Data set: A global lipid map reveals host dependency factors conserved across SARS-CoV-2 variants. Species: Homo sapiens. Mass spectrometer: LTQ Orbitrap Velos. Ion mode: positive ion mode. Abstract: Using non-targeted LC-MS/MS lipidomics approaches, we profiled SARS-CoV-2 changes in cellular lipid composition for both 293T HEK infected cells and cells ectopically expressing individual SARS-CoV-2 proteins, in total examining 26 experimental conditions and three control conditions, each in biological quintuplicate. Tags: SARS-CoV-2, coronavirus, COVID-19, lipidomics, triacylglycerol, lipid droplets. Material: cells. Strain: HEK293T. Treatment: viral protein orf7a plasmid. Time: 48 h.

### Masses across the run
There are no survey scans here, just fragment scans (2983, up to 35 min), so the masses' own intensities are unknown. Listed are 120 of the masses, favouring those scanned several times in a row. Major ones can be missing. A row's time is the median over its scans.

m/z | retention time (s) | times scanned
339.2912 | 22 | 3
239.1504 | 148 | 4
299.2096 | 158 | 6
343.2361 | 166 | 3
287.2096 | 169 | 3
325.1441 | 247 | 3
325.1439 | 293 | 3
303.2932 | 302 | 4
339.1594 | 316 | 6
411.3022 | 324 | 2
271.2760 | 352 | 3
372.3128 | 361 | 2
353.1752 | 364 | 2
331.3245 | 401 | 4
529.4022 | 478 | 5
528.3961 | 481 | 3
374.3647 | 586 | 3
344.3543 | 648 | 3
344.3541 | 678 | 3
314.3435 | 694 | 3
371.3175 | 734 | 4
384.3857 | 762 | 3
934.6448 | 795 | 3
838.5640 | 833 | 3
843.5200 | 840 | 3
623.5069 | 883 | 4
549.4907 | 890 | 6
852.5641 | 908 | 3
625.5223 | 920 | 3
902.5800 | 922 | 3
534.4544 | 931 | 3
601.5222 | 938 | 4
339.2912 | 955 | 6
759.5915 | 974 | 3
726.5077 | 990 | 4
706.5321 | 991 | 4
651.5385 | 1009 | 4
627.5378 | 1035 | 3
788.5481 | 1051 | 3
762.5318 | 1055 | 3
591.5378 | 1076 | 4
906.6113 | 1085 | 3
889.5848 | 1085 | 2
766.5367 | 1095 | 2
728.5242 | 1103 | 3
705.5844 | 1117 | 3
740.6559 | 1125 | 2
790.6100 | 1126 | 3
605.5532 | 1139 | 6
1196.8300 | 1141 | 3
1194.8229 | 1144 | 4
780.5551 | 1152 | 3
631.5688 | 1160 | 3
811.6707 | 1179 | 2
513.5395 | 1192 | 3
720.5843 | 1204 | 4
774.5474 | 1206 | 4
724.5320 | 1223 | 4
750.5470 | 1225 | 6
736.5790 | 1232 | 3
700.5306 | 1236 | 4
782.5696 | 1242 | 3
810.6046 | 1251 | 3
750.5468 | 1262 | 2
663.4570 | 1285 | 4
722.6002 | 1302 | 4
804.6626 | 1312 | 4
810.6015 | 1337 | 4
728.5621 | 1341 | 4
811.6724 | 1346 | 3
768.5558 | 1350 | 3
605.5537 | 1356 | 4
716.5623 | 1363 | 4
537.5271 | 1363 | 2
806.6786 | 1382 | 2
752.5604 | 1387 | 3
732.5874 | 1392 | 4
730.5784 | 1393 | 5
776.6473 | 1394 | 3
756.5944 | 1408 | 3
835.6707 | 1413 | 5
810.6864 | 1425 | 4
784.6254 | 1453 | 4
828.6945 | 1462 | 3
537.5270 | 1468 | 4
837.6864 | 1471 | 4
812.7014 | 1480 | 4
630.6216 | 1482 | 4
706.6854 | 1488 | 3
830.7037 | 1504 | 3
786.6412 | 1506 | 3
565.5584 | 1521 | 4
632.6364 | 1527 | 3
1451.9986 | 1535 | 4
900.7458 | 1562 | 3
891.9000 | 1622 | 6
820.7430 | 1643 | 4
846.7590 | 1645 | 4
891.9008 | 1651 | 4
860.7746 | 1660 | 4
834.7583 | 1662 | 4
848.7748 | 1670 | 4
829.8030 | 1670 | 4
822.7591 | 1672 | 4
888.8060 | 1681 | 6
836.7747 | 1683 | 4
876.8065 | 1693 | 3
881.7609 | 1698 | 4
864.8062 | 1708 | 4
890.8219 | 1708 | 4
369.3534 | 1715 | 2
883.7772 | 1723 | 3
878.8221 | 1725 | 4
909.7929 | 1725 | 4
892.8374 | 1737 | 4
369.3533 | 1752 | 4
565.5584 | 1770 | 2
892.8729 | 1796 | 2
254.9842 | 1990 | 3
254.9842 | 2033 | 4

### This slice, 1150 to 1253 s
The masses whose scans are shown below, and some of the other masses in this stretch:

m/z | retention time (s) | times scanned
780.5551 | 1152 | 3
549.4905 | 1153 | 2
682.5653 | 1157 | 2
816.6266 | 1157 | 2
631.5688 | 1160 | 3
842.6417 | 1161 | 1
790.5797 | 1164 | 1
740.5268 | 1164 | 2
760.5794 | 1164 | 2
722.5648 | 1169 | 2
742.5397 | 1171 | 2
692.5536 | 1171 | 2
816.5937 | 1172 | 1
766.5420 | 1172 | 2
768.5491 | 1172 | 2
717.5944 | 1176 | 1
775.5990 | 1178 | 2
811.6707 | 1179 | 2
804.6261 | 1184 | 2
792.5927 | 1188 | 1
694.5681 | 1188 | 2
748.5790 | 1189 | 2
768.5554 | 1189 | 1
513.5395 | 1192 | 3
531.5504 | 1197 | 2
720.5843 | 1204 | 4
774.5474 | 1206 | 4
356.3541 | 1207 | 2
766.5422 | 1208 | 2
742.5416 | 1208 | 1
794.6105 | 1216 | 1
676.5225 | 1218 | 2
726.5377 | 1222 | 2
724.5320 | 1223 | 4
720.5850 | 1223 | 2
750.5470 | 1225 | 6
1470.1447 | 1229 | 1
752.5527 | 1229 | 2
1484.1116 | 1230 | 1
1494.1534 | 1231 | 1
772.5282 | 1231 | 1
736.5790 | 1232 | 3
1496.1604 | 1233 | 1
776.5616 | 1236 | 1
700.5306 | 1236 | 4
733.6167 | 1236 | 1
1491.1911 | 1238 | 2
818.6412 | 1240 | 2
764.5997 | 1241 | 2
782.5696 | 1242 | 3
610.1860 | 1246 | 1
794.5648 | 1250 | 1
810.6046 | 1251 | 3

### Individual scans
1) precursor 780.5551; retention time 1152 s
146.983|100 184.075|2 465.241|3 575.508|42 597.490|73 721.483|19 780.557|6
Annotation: Ion C42H80NNaO8P+, likely [M+Na]+ of C42H80NO8P; structure open. Confidence 0.83. Likely class: Glycerophospholipids.
Peak assignments:
  146.983 C2H5NaO4P+
  575.508 C37H67O4+
  721.483 C39H71NaO8P+ (C3H9N lost)
  780.557 C42H80NNaO8P+ precursor

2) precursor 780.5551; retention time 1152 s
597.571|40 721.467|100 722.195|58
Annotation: Tentative composition C42H80NNaO8P+.

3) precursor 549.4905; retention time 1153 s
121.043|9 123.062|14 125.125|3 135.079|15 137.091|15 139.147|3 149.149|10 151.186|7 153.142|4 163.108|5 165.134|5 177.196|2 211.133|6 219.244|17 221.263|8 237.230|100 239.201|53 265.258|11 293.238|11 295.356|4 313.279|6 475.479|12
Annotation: Composition C35H65O4+; not identified further. A better scan would help confirm this. Much of the strong signal is not assigned to this ion.

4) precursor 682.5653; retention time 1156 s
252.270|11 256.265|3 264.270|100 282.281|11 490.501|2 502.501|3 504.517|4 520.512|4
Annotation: Likely the lipid HexCer 34:1;O2 (C40H77NO8, [M+H-H2O]+). Confidence 0.81.
Peak assignments:
  252.270 C17H34N+
  264.270 C18H34N+
  282.281 C18H36NO+
  504.517 C34H66NO+
  520.512 C34H66NO2+

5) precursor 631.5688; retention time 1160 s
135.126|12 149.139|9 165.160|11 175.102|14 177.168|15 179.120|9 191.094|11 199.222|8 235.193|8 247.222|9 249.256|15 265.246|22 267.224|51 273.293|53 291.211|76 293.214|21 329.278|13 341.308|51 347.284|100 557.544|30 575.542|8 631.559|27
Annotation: Tentative composition C41H75O4+. A better scan would help confirm this. Much of the strong signal is not assigned to this ion.

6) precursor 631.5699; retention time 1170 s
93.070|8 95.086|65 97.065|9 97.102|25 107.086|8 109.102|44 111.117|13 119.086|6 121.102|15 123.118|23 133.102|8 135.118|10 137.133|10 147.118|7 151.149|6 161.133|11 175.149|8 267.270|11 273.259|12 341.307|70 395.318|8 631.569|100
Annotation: Ion C41H75O4+, likely [M+H-H2O]+ of C41H76O5; structure open. Confidence 0.91. Likely class: Glycerolipids.
Peak assignments:
  93.070 C7H9+
  95.086 C7H11+
  97.065 C6H9O+
  97.102 C7H13+
  107.086 C8H11+
  109.102 C8H13+
  111.117 C8H15+
  119.086 C9H11+
  121.102 C9H13+
  123.118 C9H15+
  133.102 C10H13+
  135.118 C10H15+
  137.133 C10H17+
  147.118 C11H15+
  151.149 C11H19+
  161.133 C12H17+
  175.149 C13H19+
  267.270 C18H35O+
  273.259 C20H33+
  341.307 C21H41O3+
  395.318 C24H43O4+
  631.569 C41H75O4+ precursor

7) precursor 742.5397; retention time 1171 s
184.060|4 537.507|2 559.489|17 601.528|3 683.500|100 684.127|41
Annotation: Likely the lipid PC 31:0 (C39H78NO8P, [M+Na]+). A better scan would help confirm this. Confidence 0.76.
Peak assignments:
  683.500 C37H73NaO7P+ (C2H5NO lost)

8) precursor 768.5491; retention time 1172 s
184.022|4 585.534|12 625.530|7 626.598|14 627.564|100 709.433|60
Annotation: Likely the lipid PE 38:5 (C43H76NO8P, [M+H]+). The selected precursor is its M+2 isotope peak. Confidence 0.77.

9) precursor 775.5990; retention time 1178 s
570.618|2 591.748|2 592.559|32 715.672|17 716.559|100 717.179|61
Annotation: Tentative composition C42H84N2O8P+. A better scan would help confirm this.

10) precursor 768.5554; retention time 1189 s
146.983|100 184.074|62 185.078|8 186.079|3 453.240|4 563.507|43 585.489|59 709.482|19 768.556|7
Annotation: Ion C41H80NNaO8P+, likely [M+Na]+ of C41H80NO8P; structure open. Confidence 0.74. Likely class: Glycerophospholipids.
Peak assignments:
  146.983 C2H5NaO4P+
  563.507 C36H67O4+
  585.489 C36H66NaO4+
  709.482 C38H71NaO8P+ (C3H9N lost)
  768.556 C41H80NNaO8P+ precursor

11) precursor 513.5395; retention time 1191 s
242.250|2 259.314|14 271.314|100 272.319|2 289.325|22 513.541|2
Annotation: Likely inorganic or metal-containing ion. A better scan would help confirm this. Confidence 0.78.

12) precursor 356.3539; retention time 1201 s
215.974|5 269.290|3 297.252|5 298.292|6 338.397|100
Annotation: Tentative composition C22H46NO2+. Much of the strong signal is not assigned to this ion.

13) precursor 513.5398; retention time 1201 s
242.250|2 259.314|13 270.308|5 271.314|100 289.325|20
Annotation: Likely inorganic or metal-containing ion. A better scan would help confirm this. Confidence 0.78.

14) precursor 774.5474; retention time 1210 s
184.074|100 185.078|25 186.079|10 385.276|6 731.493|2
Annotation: Tentative composition C45H77NO7P+. A better scan would help confirm this. Confidence 0.75.
Peak assignments:
  184.074 C5H15NO4P+
  385.276 C25H37O3+

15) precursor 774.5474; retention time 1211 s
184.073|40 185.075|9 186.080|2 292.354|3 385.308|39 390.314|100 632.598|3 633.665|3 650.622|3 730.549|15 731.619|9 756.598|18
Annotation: Tentative composition C45H77NO7P+. A better scan would help confirm this.

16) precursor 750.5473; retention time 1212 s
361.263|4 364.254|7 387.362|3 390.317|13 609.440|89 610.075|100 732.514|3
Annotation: Composition C43H77NO7P+; not identified further. A better scan would help confirm this. Much of the strong signal is not assigned to this ion.

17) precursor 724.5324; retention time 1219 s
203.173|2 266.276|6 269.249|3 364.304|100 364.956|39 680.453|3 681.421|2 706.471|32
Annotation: Composition C41H75NO7P+; not identified further. A better scan would help confirm this.

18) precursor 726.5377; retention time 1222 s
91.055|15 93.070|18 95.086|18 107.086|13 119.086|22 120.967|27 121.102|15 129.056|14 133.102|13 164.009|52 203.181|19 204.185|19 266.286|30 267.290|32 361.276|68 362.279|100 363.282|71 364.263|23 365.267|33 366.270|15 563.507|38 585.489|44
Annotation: Tentative composition C41H75NO7P+. Confidence 0.89. Likely class: Glycerophospholipids. The selected precursor is its M+2 isotope peak.

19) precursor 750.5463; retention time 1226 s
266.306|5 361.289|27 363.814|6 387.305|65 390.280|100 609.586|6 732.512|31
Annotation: Composition C43H77NO7P+; not identified further. Confidence 0.97. Likely class: Glycerophospholipids. A better scan would help confirm this.
Peak assignments:
  361.289 C20H42O3P+
  387.305 C22H44O3P+
  390.280 C20H41NO4P+
  732.512 C43H73O7P+•

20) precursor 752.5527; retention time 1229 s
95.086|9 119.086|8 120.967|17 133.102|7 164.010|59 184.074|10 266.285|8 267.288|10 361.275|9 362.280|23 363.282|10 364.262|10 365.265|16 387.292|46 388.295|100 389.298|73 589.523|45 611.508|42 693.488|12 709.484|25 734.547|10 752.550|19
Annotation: By mass alone: 133.102 C10H13+, 119.086 C9H11+, 95.086 C7H11+.

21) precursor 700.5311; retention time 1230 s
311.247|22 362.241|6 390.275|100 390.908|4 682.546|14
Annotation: Tentative composition C39H75NO7P+. A better scan would help confirm this.

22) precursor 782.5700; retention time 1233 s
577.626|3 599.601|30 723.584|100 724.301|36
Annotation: Tentative composition C42H82NNaO8P+. A better scan would help confirm this.

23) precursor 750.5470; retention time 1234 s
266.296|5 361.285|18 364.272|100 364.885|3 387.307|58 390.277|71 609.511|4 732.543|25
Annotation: Tentative composition C43H77NO7P+. A better scan would help confirm this.

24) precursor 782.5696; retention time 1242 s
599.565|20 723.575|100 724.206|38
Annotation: Tentative composition C42H82NNaO8P+. A better scan would help confirm this.

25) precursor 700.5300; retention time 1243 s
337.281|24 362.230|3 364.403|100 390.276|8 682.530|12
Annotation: Tentative composition C39H75NO7P+.

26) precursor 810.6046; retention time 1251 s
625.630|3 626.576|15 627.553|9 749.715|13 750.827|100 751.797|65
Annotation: Tentative composition C46H85NO8P+. Much of the strong signal is not assigned to this ion.

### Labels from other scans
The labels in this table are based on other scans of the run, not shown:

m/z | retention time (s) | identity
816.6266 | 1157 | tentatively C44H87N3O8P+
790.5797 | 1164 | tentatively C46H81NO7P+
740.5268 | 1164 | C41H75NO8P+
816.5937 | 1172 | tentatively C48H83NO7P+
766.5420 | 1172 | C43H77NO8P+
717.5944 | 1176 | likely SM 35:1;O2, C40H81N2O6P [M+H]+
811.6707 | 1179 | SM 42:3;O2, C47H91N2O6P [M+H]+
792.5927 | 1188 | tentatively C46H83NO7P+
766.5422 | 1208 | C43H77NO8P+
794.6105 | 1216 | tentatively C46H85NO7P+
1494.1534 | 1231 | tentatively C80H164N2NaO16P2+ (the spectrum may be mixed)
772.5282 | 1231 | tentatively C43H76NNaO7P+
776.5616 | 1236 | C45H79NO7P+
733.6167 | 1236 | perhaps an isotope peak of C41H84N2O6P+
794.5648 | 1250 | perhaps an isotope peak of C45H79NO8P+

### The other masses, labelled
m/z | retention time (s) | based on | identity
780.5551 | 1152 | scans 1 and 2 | probably C42H80NO8P [M+Na]+
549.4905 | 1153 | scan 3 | probably C35H65O4+ (the spectrum may be mixed)
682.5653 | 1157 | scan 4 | likely HexCer 34:1;O2, C40H77NO8 [M+H-H2O]+
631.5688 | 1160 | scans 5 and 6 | probably C41H76O5 [M+H-H2O]+
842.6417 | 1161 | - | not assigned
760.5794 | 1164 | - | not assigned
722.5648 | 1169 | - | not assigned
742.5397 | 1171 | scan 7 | likely PC 31:0, C39H78NO8P [M+Na]+
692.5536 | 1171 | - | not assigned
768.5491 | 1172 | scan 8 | perhaps an isotope peak of C43H77NO8P+
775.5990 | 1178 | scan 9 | tentatively C42H84N2O8P+
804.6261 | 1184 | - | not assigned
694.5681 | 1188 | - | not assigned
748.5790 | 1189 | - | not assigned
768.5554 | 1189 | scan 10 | probably C41H80NO8P [M+Na]+
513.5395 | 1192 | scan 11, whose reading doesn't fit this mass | not assigned
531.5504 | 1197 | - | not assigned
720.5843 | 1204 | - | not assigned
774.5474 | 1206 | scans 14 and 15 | tentatively C45H77NO7P+
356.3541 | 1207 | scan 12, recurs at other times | tentatively C22H46NO2+ (the spectrum may be mixed) (perhaps background, or a peak's tail)
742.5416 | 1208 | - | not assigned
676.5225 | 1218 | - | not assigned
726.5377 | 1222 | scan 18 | perhaps an isotope peak of C41H75NO7P+
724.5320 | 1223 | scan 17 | probably C41H75NO7P+
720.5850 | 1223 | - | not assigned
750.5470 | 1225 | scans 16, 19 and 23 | probably C43H77NO7P+ (the spectrum may be mixed)
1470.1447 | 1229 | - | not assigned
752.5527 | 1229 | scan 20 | not assigned
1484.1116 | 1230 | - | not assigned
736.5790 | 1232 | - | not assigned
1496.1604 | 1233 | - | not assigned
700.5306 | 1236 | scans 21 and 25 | tentatively C39H75NO7P+
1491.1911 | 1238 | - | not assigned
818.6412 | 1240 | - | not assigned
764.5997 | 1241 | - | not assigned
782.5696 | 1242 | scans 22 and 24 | tentatively C42H82NNaO8P+
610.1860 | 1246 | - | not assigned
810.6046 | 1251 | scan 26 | tentatively C46H85NO8P+ (the spectrum may be mixed)